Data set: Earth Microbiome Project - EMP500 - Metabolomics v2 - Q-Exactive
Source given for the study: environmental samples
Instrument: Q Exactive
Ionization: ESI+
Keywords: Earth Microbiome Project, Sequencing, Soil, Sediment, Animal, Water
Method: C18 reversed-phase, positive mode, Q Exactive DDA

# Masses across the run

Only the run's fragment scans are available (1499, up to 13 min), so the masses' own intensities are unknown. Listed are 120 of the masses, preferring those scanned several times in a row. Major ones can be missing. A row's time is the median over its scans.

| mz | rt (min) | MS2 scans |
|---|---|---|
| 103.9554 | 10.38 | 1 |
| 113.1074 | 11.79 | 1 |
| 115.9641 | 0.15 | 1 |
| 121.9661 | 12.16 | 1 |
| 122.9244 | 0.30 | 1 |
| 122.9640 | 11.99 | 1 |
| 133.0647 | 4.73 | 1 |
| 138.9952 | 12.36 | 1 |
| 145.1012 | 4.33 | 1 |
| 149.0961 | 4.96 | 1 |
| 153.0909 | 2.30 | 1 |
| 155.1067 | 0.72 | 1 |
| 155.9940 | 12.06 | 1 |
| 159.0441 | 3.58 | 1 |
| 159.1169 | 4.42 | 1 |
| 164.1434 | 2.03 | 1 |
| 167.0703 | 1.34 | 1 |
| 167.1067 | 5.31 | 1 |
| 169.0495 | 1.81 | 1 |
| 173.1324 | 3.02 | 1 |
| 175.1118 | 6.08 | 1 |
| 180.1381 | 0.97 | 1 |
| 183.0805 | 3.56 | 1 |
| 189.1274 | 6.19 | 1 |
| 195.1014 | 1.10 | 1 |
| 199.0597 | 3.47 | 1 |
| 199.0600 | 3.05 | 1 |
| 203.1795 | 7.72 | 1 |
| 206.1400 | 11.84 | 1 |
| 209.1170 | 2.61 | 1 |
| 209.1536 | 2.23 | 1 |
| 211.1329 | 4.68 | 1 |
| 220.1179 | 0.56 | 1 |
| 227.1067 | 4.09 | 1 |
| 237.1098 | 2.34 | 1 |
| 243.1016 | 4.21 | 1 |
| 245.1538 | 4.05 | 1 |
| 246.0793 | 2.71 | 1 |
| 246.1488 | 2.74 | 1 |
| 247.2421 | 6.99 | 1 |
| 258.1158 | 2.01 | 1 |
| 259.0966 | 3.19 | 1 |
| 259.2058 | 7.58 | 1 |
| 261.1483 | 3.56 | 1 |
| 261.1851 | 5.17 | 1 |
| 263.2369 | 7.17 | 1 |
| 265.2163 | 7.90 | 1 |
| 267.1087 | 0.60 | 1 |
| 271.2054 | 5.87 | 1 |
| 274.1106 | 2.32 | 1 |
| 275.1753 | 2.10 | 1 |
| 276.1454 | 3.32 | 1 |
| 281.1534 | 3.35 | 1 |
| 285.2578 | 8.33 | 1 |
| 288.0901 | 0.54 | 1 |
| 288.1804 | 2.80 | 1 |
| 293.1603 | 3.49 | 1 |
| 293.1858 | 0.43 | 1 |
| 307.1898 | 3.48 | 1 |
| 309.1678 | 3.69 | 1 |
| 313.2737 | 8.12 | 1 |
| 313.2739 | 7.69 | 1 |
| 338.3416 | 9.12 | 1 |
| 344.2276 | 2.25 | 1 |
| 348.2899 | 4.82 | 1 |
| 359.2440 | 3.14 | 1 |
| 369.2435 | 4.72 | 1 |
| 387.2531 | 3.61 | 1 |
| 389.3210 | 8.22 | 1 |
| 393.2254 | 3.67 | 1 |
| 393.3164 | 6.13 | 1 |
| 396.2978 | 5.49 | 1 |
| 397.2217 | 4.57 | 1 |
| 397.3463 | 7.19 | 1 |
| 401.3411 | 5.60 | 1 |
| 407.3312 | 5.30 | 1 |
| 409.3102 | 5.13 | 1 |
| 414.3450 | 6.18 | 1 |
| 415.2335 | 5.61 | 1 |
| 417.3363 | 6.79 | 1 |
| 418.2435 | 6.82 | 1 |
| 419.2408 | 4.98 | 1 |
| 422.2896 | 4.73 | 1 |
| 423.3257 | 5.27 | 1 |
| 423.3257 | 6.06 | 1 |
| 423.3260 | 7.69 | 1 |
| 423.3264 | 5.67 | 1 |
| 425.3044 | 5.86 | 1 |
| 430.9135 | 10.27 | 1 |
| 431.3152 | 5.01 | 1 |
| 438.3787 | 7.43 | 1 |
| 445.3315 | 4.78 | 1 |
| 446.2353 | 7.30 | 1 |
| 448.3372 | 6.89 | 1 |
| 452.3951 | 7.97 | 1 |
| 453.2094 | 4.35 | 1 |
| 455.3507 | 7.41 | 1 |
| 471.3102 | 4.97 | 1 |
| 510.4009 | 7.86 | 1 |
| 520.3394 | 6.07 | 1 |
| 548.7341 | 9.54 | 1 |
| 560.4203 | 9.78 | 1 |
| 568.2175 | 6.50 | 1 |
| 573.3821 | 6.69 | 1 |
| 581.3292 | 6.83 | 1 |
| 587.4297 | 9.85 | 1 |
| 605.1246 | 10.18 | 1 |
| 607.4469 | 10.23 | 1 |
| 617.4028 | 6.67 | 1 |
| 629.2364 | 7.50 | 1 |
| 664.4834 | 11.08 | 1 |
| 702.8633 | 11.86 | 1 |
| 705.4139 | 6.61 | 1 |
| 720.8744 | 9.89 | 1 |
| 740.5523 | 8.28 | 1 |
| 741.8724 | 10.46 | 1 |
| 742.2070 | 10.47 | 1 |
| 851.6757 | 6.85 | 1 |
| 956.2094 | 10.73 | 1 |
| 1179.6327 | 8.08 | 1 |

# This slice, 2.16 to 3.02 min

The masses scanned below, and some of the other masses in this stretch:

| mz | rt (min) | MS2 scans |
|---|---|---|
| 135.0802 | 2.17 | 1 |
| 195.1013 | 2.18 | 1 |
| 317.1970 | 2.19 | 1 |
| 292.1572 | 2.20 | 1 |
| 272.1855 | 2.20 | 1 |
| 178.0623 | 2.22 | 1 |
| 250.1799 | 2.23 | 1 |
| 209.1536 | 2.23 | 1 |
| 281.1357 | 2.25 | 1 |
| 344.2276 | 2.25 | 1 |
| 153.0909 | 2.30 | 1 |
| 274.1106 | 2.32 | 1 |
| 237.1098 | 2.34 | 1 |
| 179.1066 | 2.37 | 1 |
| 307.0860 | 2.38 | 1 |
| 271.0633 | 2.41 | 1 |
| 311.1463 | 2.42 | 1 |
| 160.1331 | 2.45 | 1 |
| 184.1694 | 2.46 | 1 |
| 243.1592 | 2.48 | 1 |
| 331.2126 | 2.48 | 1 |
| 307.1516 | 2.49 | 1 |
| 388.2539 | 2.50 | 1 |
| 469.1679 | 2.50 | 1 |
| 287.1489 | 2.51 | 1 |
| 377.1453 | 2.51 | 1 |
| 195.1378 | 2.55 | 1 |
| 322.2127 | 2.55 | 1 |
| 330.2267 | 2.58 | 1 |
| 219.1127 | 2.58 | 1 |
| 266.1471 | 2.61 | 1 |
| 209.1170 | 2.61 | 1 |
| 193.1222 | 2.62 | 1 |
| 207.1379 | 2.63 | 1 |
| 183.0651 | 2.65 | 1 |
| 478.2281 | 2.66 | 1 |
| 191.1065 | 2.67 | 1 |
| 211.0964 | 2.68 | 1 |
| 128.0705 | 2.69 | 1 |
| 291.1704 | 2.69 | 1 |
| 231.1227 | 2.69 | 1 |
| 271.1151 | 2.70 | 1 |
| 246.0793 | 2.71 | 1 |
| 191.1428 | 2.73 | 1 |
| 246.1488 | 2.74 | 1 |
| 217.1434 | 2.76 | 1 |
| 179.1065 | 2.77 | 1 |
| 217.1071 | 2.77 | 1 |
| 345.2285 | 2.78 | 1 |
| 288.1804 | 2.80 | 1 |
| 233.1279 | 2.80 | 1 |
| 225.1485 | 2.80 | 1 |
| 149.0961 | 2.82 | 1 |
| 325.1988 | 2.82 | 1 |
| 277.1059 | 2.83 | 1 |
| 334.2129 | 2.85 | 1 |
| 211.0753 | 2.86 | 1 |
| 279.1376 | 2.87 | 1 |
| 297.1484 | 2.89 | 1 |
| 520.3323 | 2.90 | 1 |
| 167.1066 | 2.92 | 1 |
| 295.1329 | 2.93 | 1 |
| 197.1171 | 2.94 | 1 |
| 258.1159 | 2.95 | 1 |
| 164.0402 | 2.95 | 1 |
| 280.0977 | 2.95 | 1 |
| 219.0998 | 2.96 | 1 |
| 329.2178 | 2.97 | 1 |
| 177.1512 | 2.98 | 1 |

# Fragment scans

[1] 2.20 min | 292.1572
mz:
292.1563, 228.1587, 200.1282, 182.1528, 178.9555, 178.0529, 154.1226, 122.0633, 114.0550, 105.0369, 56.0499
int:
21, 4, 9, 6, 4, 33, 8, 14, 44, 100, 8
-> Formula candidates: C13H26NO4S+ 0.83. The first would be C13H25NO4S as [M+H]+. Assuming C13H26NO4S+: assigned product ions: 228.1587 C12H22NO3+, 200.1282 C10H18NO3+, 178.0529 C6H12NO3S+, 154.1226 C9H16NO+, 122.0633 C4H12NOS+, 114.0550 C5H8NO2+, 105.0369 C4H9OS+, 56.0499 C3H6N+. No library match.

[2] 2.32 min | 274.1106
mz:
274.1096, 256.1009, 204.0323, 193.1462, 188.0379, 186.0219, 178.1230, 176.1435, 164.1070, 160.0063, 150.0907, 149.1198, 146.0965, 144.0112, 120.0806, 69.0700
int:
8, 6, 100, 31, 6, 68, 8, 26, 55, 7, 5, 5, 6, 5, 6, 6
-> Ion formula probably C12H20NO4S+. Another ion of the same compound would help confirm this.
Peak formulas, by exact mass: 69.0700 C5H9+ | 120.0806 C8H10N+ | 144.0112 C5H6NO2S+ | 146.0965 C10H12N+ | 150.0907 C9H12NO+ | 160.0063 C5H6NO3S+ | 164.1070 C10H14NO+ | 176.1435 C12H18N+ | 178.1230 C11H16NO+ | 186.0219 C7H8NO3S+ | 188.0379 C7H10NO3S+ | 193.1462 C12H19NO+• | 204.0323 C7H10NO4S+ | 256.1009 C12H18NO3S+ | 274.1096 precursor

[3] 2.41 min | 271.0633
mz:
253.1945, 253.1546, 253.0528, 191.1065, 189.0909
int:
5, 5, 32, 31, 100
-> Likely formula C12H14O5S ([M+H]+, ion C12H15O5S+).
Peak formulas, by exact mass: 189.0909 C12H13O2+ | 191.1065 C12H15O2+ | 253.0528 C12H13O4S+

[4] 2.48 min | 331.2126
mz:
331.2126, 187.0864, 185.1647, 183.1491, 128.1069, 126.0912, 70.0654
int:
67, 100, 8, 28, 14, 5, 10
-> Formula candidates: C18H27N4O2+ 0.85. The first would be C18H26N4O2 as [M+H]+. Assuming C18H27N4O2+: peaks explained: 187.0864 C11H11N2O+, 185.1647 C10H21N2O+, 183.1491 C10H19N2O+, 128.1069 C7H14NO+, 126.0912 C7H12NO+, 70.0654 C4H8N+. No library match.

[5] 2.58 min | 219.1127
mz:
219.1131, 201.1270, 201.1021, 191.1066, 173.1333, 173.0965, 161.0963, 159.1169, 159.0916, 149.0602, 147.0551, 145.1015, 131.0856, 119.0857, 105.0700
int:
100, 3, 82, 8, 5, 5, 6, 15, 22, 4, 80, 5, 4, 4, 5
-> Likely formula C12H14N2O2 ([M+H]+, ion C12H15N2O2+).
Peak formulas, by exact mass: 105.0700 C8H9+ | 119.0857 C9H11+ | 131.0856 C10H11+ | 147.0551 C8H7N2O+ | 159.0916 C10H11N2+ | 201.1021 C12H13N2O+ | 219.1131 precursor
Candidates for C12H14N2O2 [M+H]+, with the chance of each: CCC1(C)Cc2[nH]c(=O)c(C#N)cc2CO1: 45% | CC(C)C1Cc2[nH]c(=O)c(C#N)cc2CO1: 15% | CCCC1Cc2[nH]c(=O)c(C#N)cc2CO1: 11% | O=C1Nc2ccccc2C2CC(O)CCN12: 5% | not listed: 24%

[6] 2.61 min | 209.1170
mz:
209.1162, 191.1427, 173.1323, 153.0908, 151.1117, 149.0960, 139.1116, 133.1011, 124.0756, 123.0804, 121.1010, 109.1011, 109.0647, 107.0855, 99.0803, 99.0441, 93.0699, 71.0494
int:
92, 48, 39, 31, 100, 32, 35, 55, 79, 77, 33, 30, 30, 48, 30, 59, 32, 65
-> Ion formula C12H17O3+; adduct and structure open.
Peak formulas, by exact mass: 71.0494 C4H7O+ | 93.0699 C7H9+ | 99.0441 C5H7O2+ | 99.0803 C6H11O+ | 107.0855 C8H11+ | 109.0647 C7H9O+ | 109.1011 C8H13+ | 123.0804 C8H11O+ | 139.1116 C9H15O+ | 149.0960 C10H13O+ | 151.1117 C10H15O+ | 153.0908 C9H13O2+ | 209.1162 precursor

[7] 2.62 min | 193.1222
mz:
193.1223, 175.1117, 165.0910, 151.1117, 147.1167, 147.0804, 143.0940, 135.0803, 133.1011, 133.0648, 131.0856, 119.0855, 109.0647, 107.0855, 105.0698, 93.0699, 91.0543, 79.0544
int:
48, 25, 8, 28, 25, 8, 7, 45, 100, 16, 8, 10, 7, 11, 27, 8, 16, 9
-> Ion formula C12H17O2+; adduct and structure open.
Peak formulas, by exact mass: 79.0544 C6H7+ | 91.0543 C7H7+ | 93.0699 C7H9+ | 105.0698 C8H9+ | 107.0855 C8H11+ | 109.0647 C7H9O+ | 119.0855 C9H11+ | 131.0856 C10H11+ | 133.0648 C9H9O+ | 135.0803 C9H11O+ | 147.0804 C10H11O+ | 151.1117 C10H15O+ | 165.0910 C10H13O2+ | 175.1117 C12H15O+ | 193.1223 precursor

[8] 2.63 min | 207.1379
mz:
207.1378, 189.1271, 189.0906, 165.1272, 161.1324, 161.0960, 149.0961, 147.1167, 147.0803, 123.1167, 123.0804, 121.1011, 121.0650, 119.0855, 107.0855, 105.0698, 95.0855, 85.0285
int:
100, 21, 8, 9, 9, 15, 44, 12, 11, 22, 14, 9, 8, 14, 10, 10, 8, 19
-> Ion formula C13H19O2+; adduct and structure open.
Peak formulas, by exact mass: 85.0285 C4H5O2+ | 95.0855 C7H11+ | 105.0698 C8H9+ | 107.0855 C8H11+ | 119.0855 C9H11+ | 121.0650 C8H9O+ | 123.0804 C8H11O+ | 123.1167 C9H15+ | 147.0803 C10H11O+ | 149.0961 C10H13O+ | 161.0960 C11H13O+ | 161.1324 C12H17+ | 165.1272 C11H17O+ | 189.1271 C13H17O+ | 207.1378 precursor

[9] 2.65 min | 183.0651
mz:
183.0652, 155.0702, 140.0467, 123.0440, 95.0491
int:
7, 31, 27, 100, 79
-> Syringaldehyde, C9H10O4, [M+H]+, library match (level 2). SMILES COc1cc(C=O)cc(OC)c1O. Class: Phenols.
Peak formulas, by exact mass: 95.0491 C6H7O+ | 123.0440 C7H7O2+ | 140.0467 C7H8O3+• | 155.0702 C8H11O3+ | 183.0652 precursor

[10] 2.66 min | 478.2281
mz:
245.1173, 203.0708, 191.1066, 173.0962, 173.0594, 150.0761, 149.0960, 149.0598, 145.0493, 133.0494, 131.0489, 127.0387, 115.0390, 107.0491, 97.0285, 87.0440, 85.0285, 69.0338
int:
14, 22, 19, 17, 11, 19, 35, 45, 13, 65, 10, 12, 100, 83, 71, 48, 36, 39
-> C21H32O11, [M+NH4]+, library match (level 2). SMILES C(CC(C)OC1OC(COC2OCC(O)(CO)C2O)C(O)C(O)C1O)c1ccc(O)cc1 Regioisomers cannot be ruled out by MS2. (Lipids and lipid-like molecules > Fatty Acyls).
Peak formulas, by exact mass: 69.0338 C4H5O+ | 85.0285 C4H5O2+ | 87.0440 C4H7O2+ | 97.0285 C5H5O2+ | 107.0491 C7H7O+ | 115.0390 C5H7O3+ | 127.0387 C6H7O3+ | 131.0489 C9H7O+ | 133.0494 C5H9O4+ | 145.0493 C6H9O4+ | 149.0598 C9H9O2+ | 149.0960 C10H13O+ | 150.0761 C5H12NO4+ | 173.0594 C11H9O2+ | 173.0962 C12H13O+ | 191.1066 C12H15O2+ | 203.0708 C12H11O3+ | 245.1173 C15H17O3+

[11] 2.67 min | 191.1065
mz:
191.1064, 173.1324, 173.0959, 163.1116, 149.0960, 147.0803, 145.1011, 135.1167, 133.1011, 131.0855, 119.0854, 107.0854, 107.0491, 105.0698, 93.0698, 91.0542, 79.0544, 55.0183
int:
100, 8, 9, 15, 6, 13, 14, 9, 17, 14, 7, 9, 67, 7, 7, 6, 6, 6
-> Ion formula C12H15O2+; adduct and structure open.
Peak formulas, by exact mass: 55.0183 C3H3O+ | 79.0544 C6H7+ | 91.0542 C7H7+ | 93.0698 C7H9+ | 105.0698 C8H9+ | 107.0491 C7H7O+ | 107.0854 C8H11+ | 119.0854 C9H11+ | 131.0855 C10H11+ | 147.0803 C10H11O+ | 149.0960 C10H13O+ | 163.1116 C11H15O+ | 173.0959 C12H13O+ | 191.1064 precursor

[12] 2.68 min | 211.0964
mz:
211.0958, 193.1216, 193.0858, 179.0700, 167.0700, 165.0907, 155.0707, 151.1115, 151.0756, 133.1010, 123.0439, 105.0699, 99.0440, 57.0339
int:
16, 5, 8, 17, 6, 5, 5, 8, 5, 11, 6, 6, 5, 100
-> Ion formula C11H15O4+; adduct and structure open.
Peak formulas, by exact mass: 57.0339 C3H5O+ | 99.0440 C5H7O2+ | 105.0699 C8H9+ | 123.0439 C7H7O2+ | 151.0756 C9H11O2+ | 155.0707 C8H11O3+ | 165.0907 C10H13O2+ | 167.0700 C9H11O3+ | 179.0700 C10H11O3+ | 193.0858 C11H13O3+ | 211.0958 precursor

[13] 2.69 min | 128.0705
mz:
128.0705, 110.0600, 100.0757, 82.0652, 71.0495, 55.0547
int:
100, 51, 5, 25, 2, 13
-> Ion formula C6H10NO2+; adduct and structure open.
Peak formulas, by exact mass: 55.0547 C4H7+ | 71.0495 C4H7O+ | 82.0652 C5H8N+ | 100.0757 C5H10NO+ | 110.0600 C6H8NO+ | 128.0705 precursor

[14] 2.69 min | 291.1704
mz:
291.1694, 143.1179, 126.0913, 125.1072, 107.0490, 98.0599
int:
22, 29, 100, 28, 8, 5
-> Likely formula C16H22N2O3 ([M+H]+, ion C16H23N2O3+).
Peak formulas, by exact mass: 98.0599 C5H8NO+ | 107.0490 C7H7O+ | 125.1072 C7H13N2+ | 126.0913 C7H12NO+ | 143.1179 C7H15N2O+ | 291.1694 precursor
Candidates for C16H22N2O3 [M+H]+, with the chance of each: O=C(CCc1ccc(O)cc1)NCCCN1CCCC1=O (in silico): 21% | not listed: 79%

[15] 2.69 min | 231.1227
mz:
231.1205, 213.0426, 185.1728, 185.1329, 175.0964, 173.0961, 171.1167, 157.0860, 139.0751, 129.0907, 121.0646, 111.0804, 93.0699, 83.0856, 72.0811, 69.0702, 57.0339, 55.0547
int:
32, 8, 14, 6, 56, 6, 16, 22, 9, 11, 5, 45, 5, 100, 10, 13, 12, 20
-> Ion formula C11H19O5+; adduct and structure open.
Peak formulas, by exact mass: 55.0547 C4H7+ | 57.0339 C3H5O+ | 69.0702 C5H9+ | 83.0856 C6H11+ | 93.0699 C7H9+ | 111.0804 C7H11O+ | 121.0646 C8H9O+ | 129.0907 C7H13O2+ | 139.0751 C8H11O2+ | 157.0860 C8H13O3+ | 175.0964 C8H15O4+ | 231.1205 precursor
Candidates for C11H18O5 [M+H]+, with the chance of each: 8-(oxiran-2-ylmethoxy)-8-oxooctanoic acid, O=C(O)CCCCCCC(=O)OCC1CO1: 20% | not listed: 80%

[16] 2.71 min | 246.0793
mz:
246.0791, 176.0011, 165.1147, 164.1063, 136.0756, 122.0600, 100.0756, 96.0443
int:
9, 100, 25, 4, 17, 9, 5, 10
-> Formula candidates: C10H16NO4S+ 0.75; C13H13ClN3+ 0.24. The first would be C10H15NO4S as [M+H]+. Assuming C10H16NO4S+: assigned ions: 176.0011 C5H6NO4S+, 164.1063 C10H14NO+, 136.0756 C8H10NO+, 122.0600 C7H8NO+, 100.0756 C5H10NO+, 96.0443 C5H6NO+. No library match.

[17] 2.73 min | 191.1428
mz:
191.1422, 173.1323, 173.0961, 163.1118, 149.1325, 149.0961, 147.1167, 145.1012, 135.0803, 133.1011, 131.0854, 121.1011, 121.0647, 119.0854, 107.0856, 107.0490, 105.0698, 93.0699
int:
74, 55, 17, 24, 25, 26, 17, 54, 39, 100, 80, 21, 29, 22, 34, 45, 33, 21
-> Ion formula C13H19O+; adduct and structure open.
Peak formulas, by exact mass: 93.0699 C7H9+ | 105.0698 C8H9+ | 107.0490 C7H7O+ | 107.0856 C8H11+ | 119.0854 C9H11+ | 121.0647 C8H9O+ | 131.0854 C10H11+ | 135.0803 C9H11O+ | 149.0961 C10H13O+ | 149.1325 C11H17+ | 163.1118 C11H15O+ | 173.1323 C13H17+ | 191.1422 precursor

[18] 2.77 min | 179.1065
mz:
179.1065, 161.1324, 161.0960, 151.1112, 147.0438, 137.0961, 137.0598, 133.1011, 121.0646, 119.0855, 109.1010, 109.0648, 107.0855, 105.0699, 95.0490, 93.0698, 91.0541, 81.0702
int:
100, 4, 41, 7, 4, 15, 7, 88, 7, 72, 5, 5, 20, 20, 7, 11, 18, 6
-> Ion formula C11H15O2+; adduct and structure open.
Peak formulas, by exact mass: 81.0702 C6H9+ | 91.0541 C7H7+ | 93.0698 C7H9+ | 95.0490 C6H7O+ | 105.0699 C8H9+ | 107.0855 C8H11+ | 109.0648 C7H9O+ | 109.1010 C8H13+ | 119.0855 C9H11+ | 121.0646 C8H9O+ | 137.0598 C8H9O2+ | 137.0961 C9H13O+ | 151.1112 C10H15O+ | 161.0960 C11H13O+ | 179.1065 precursor

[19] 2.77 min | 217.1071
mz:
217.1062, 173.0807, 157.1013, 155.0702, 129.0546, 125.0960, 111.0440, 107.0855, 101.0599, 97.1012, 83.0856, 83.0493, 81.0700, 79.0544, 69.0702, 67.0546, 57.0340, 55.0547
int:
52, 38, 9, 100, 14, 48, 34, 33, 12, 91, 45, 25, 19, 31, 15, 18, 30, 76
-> Ion formula probably C10H17O5+.
Peak formulas, by exact mass: 55.0547 C4H7+ | 57.0340 C3H5O+ | 67.0546 C5H7+ | 69.0702 C5H9+ | 79.0544 C6H7+ | 81.0700 C6H9+ | 83.0493 C5H7O+ | 83.0856 C6H11+ | 97.1012 C7H13+ | 101.0599 C5H9O2+ | 107.0855 C8H11+ | 111.0440 C6H7O2+ | 125.0960 C8H13O+ | 129.0546 C6H9O3+ | 155.0702 C8H11O3+ | 173.0807 C8H13O4+ | 217.1062 precursor
Candidates, with the chance of each: Lactone G (AA-DEG), O=C1CCCCC(=O)OCCOCCO1 as [M+H]+: 9% | bis(2-hydroxyethyl) hexanedioate, O=C(CCCCC(=O)OCCO)OCCO as [M+H-H2O]+: 4% | not listed: 87%

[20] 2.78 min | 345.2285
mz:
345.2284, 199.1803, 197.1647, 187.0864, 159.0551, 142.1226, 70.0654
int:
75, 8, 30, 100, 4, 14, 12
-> Likely formula C19H28N4O2 ([M+H]+, ion C19H29N4O2+). Class: Diazanaphthalenes.
Peak formulas, by exact mass: 70.0654 C4H8N+ | 142.1226 C8H16NO+ | 159.0551 C9H7N2O+ | 187.0864 C11H11N2O+ | 197.1647 C11H21N2O+ | 199.1803 C11H23N2O+ | 345.2284 precursor

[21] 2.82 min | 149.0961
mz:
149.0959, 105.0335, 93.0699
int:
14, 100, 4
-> Ion formula C10H13O+; adduct and structure open.
Peak formulas, by exact mass: 93.0699 C7H9+ | 105.0335 C7H5O+ | 149.0959 precursor

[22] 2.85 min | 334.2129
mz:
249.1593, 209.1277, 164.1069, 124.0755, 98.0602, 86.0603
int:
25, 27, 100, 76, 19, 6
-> Likely formula C18H27N3O3 ([M+H]+, ion C18H28N3O3+).
Peak formulas, by exact mass: 86.0603 C4H8NO+ | 98.0602 C5H8NO+ | 124.0755 C7H10NO+ | 164.1069 C10H14NO+ | 209.1277 C11H17N2O2+ | 249.1593 C14H21N2O2+
Candidates for C18H27N3O3 [M+H]+, with the chance of each: O=C1CCCN1C=CCC(CCN1CCCC1=O)N1CCCC1=O (in silico): 7% | O=C1CCCN1C1CC(N2CCCC2=O)CC(N2CCCC2=O)C1 (in silico): 3% | not listed: 90%

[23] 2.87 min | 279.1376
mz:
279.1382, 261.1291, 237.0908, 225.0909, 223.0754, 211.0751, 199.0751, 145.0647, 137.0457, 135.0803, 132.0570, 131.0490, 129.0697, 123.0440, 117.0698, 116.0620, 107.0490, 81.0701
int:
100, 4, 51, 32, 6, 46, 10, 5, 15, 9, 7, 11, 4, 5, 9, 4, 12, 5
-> Ion formula C19H19O2+; adduct and structure open.
Peak formulas, by exact mass: 81.0701 C6H9+ | 107.0490 C7H7O+ | 117.0698 C9H9+ | 123.0440 C7H7O2+ | 129.0697 C10H9+ | 131.0490 C9H7O+ | 132.0570 C9H8O+• | 135.0803 C9H11O+ | 145.0647 C10H9O+ | 199.0751 C13H11O2+ | 211.0751 C14H11O2+ | 223.0754 C15H11O2+ | 225.0909 C15H13O2+ | 237.0908 C16H13O2+ | 279.1382 precursor

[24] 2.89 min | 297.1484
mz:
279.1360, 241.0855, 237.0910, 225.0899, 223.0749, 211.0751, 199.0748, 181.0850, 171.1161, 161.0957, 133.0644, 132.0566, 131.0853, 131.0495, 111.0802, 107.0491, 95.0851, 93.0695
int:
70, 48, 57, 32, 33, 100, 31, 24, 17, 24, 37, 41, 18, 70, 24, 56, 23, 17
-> Likely formula C19H20O3 ([M+H]+, ion C19H21O3+).
Peak formulas, by exact mass: 93.0695 C7H9+ | 95.0851 C7H11+ | 107.0491 C7H7O+ | 111.0802 C7H11O+ | 131.0495 C9H7O+ | 131.0853 C10H11+ | 132.0566 C9H8O+• | 133.0644 C9H9O+ | 161.0957 C11H13O+ | 171.1161 C13H15+ | 181.0850 C10H13O3+ | 199.0748 C13H11O2+ | 211.0751 C14H11O2+ | 223.0749 C15H11O2+ | 237.0910 C16H13O2+ | 241.0855 C15H13O3+

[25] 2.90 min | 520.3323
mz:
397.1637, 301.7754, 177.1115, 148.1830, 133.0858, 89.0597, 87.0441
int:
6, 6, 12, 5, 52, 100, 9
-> C22H46O12, seen as [M+NH4]+; assigned to undecaethylene glycol, OCCOCCOCCOCCOCCOCCOCCOCCOCCOCCOCCO. Class: Organooxygen compounds.
Peak formulas, by exact mass: 87.0441 C4H7O2+ | 89.0597 C4H9O2+ | 177.1115 C8H17O4+
Candidates for C22H46O12 [M+NH4]+, with the chance of each: undecaethylene glycol, OCCOCCOCCOCCOCCOCCOCCOCCOCCOCCOCCO: 95% | not listed: 5%

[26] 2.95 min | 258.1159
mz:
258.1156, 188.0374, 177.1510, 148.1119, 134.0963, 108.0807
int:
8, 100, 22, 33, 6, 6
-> Formula only (level 4): C12H19NO3S, [M+H]+.
Peak formulas, by exact mass: 108.0807 C7H10N+ | 134.0963 C9H12N+ | 148.1119 C10H14N+ | 177.1510 C12H19N+• | 188.0374 C7H10NO3S+ | 258.1156 precursor

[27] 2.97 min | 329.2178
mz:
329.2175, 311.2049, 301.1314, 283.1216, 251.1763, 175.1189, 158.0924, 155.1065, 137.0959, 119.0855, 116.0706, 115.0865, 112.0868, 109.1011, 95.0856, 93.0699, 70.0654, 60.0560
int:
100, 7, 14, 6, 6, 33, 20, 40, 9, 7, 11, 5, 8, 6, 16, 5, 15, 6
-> Likely formula C15H28N4O4 ([M+H]+, ion C15H29N4O4+). Class: Carboxylic acids and derivatives.
Peak formulas, by exact mass: 70.0654 C4H8N+ | 93.0699 C7H9+ | 95.0856 C7H11+ | 109.1011 C8H13+ | 112.0868 C5H10N3+ | 115.0865 C5H11N2O+ | 116.0706 C5H10NO2+ | 119.0855 C9H11+ | 137.0959 C9H13O+ | 155.1065 C9H15O2+ | 158.0924 C6H12N3O2+ | 175.1189 C6H15N4O2+ | 251.1763 C14H23N2O2+ | 329.2175 precursor

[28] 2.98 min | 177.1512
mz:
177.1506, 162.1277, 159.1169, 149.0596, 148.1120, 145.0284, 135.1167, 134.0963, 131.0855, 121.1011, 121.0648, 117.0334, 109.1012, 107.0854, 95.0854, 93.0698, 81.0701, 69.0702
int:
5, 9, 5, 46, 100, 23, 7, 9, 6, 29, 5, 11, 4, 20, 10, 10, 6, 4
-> Low-mass fragments fit 162.1277 C11H16N+, 148.1120 C10H14N+, 134.0963 C9H12N+, 107.0854 C8H11+. Formula: undetermined. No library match.

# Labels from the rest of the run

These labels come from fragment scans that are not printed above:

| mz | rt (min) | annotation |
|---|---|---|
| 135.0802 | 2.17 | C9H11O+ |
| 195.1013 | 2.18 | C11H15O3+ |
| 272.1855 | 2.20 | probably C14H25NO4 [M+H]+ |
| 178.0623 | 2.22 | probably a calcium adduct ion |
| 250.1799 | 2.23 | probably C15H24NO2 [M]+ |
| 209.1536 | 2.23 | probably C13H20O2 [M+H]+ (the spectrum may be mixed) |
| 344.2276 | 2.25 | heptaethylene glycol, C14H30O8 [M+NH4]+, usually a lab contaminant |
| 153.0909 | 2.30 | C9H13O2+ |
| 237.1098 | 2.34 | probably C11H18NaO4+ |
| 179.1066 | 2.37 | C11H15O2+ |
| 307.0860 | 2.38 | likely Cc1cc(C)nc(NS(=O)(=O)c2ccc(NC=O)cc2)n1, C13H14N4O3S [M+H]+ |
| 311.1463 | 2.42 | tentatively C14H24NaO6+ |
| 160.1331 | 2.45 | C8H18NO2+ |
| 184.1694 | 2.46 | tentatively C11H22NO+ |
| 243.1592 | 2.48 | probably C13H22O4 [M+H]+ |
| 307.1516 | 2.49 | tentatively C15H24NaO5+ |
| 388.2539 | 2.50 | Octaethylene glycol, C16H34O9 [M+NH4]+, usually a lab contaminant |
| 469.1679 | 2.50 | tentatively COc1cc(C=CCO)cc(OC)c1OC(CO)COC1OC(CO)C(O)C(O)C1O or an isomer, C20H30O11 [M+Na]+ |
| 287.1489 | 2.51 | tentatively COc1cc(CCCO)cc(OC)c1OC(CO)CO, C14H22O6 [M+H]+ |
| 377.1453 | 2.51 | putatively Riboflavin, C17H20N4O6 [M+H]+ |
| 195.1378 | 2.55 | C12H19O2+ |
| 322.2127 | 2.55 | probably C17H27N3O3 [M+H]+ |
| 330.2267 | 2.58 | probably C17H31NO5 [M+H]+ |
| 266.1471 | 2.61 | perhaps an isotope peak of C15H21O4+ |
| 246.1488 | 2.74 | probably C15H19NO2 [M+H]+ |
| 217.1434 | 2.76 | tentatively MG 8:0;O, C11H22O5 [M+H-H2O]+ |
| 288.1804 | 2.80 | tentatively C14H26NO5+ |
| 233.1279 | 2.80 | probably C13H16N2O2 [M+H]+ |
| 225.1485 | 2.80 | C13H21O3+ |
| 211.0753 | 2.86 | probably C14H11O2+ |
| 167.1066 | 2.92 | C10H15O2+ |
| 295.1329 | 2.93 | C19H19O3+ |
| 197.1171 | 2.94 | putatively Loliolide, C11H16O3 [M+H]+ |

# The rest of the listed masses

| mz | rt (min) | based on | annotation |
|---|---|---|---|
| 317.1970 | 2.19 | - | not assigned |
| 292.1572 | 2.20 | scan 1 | not assigned |
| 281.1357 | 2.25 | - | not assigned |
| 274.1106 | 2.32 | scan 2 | tentatively C12H20NO4S+ |
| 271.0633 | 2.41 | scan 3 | probably C12H14O5S [M+H]+ |
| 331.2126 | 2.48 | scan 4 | not assigned |
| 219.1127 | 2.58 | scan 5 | probably C12H14N2O2 [M+H]+ |
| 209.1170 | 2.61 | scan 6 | C12H17O3+ |
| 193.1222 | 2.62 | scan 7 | C12H17O2+ |
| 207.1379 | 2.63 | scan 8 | C13H19O2+ |
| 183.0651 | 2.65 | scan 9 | putatively Syringaldehyde, C9H10O4 [M+H]+ |
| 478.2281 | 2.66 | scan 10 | putatively CC(CCc1ccc(O)cc1)OC1OC(COC2OCC(O)(CO)C2O)C(O)C(O)C1O or an isomer, C21H32O11 [M+NH4]+ |
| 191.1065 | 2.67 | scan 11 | C12H15O2+ |
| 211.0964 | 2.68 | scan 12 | C11H15O4+ |
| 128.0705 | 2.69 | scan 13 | C6H10NO2+ |
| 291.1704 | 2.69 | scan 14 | probably C16H22N2O3 [M+H]+ |
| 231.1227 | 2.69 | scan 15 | C11H19O5+ |
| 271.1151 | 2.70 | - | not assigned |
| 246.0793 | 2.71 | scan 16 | not assigned |
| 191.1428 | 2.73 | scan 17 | C13H19O+ |
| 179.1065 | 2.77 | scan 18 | C11H15O2+ |
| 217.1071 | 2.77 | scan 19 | tentatively C10H17O5+ |
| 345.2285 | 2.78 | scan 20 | probably C19H28N4O2 [M+H]+ |
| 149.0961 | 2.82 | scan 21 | C10H13O+ |
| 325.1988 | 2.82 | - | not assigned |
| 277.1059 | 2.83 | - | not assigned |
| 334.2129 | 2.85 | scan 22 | probably C18H27N3O3 [M+H]+ |
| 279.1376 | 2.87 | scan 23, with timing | probably [M+H-H2O]+ of the molecule that gives 297.1484 (C19H20O3) |
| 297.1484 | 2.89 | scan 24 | probably C19H20O3 [M+H]+ |
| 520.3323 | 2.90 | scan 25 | undecaethylene glycol, C22H46O12 [M+NH4]+, usually a lab contaminant |
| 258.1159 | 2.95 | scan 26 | probably C12H19NO3S [M+H]+ |
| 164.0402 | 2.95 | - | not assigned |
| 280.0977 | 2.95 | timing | probably [M+Na]+ of the molecule that gives 258.1159 (C12H19NO3S) |
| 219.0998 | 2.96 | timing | probably [M+Na]+ of the molecule that gives 197.1171 (putatively Loliolide) |
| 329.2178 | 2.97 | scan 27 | probably C15H28N4O4 [M+H]+ |
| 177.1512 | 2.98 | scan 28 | not assigned |

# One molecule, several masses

- At 2.89 min, 2 masses probably come from one molecule, C19H20O3: 297.1484 [M+H]+ and 279.1376 [M+H-H2O]+.
- At 2.94 min, 2 masses probably come from one molecule, putatively Loliolide (C11H16O3): 197.1171 [M+H]+ and 219.0998 [M+Na]+.
- At 2.95 min, 2 masses probably come from one molecule, C12H19NO3S: 258.1159 [M+H]+ and 280.0977 [M+Na]+.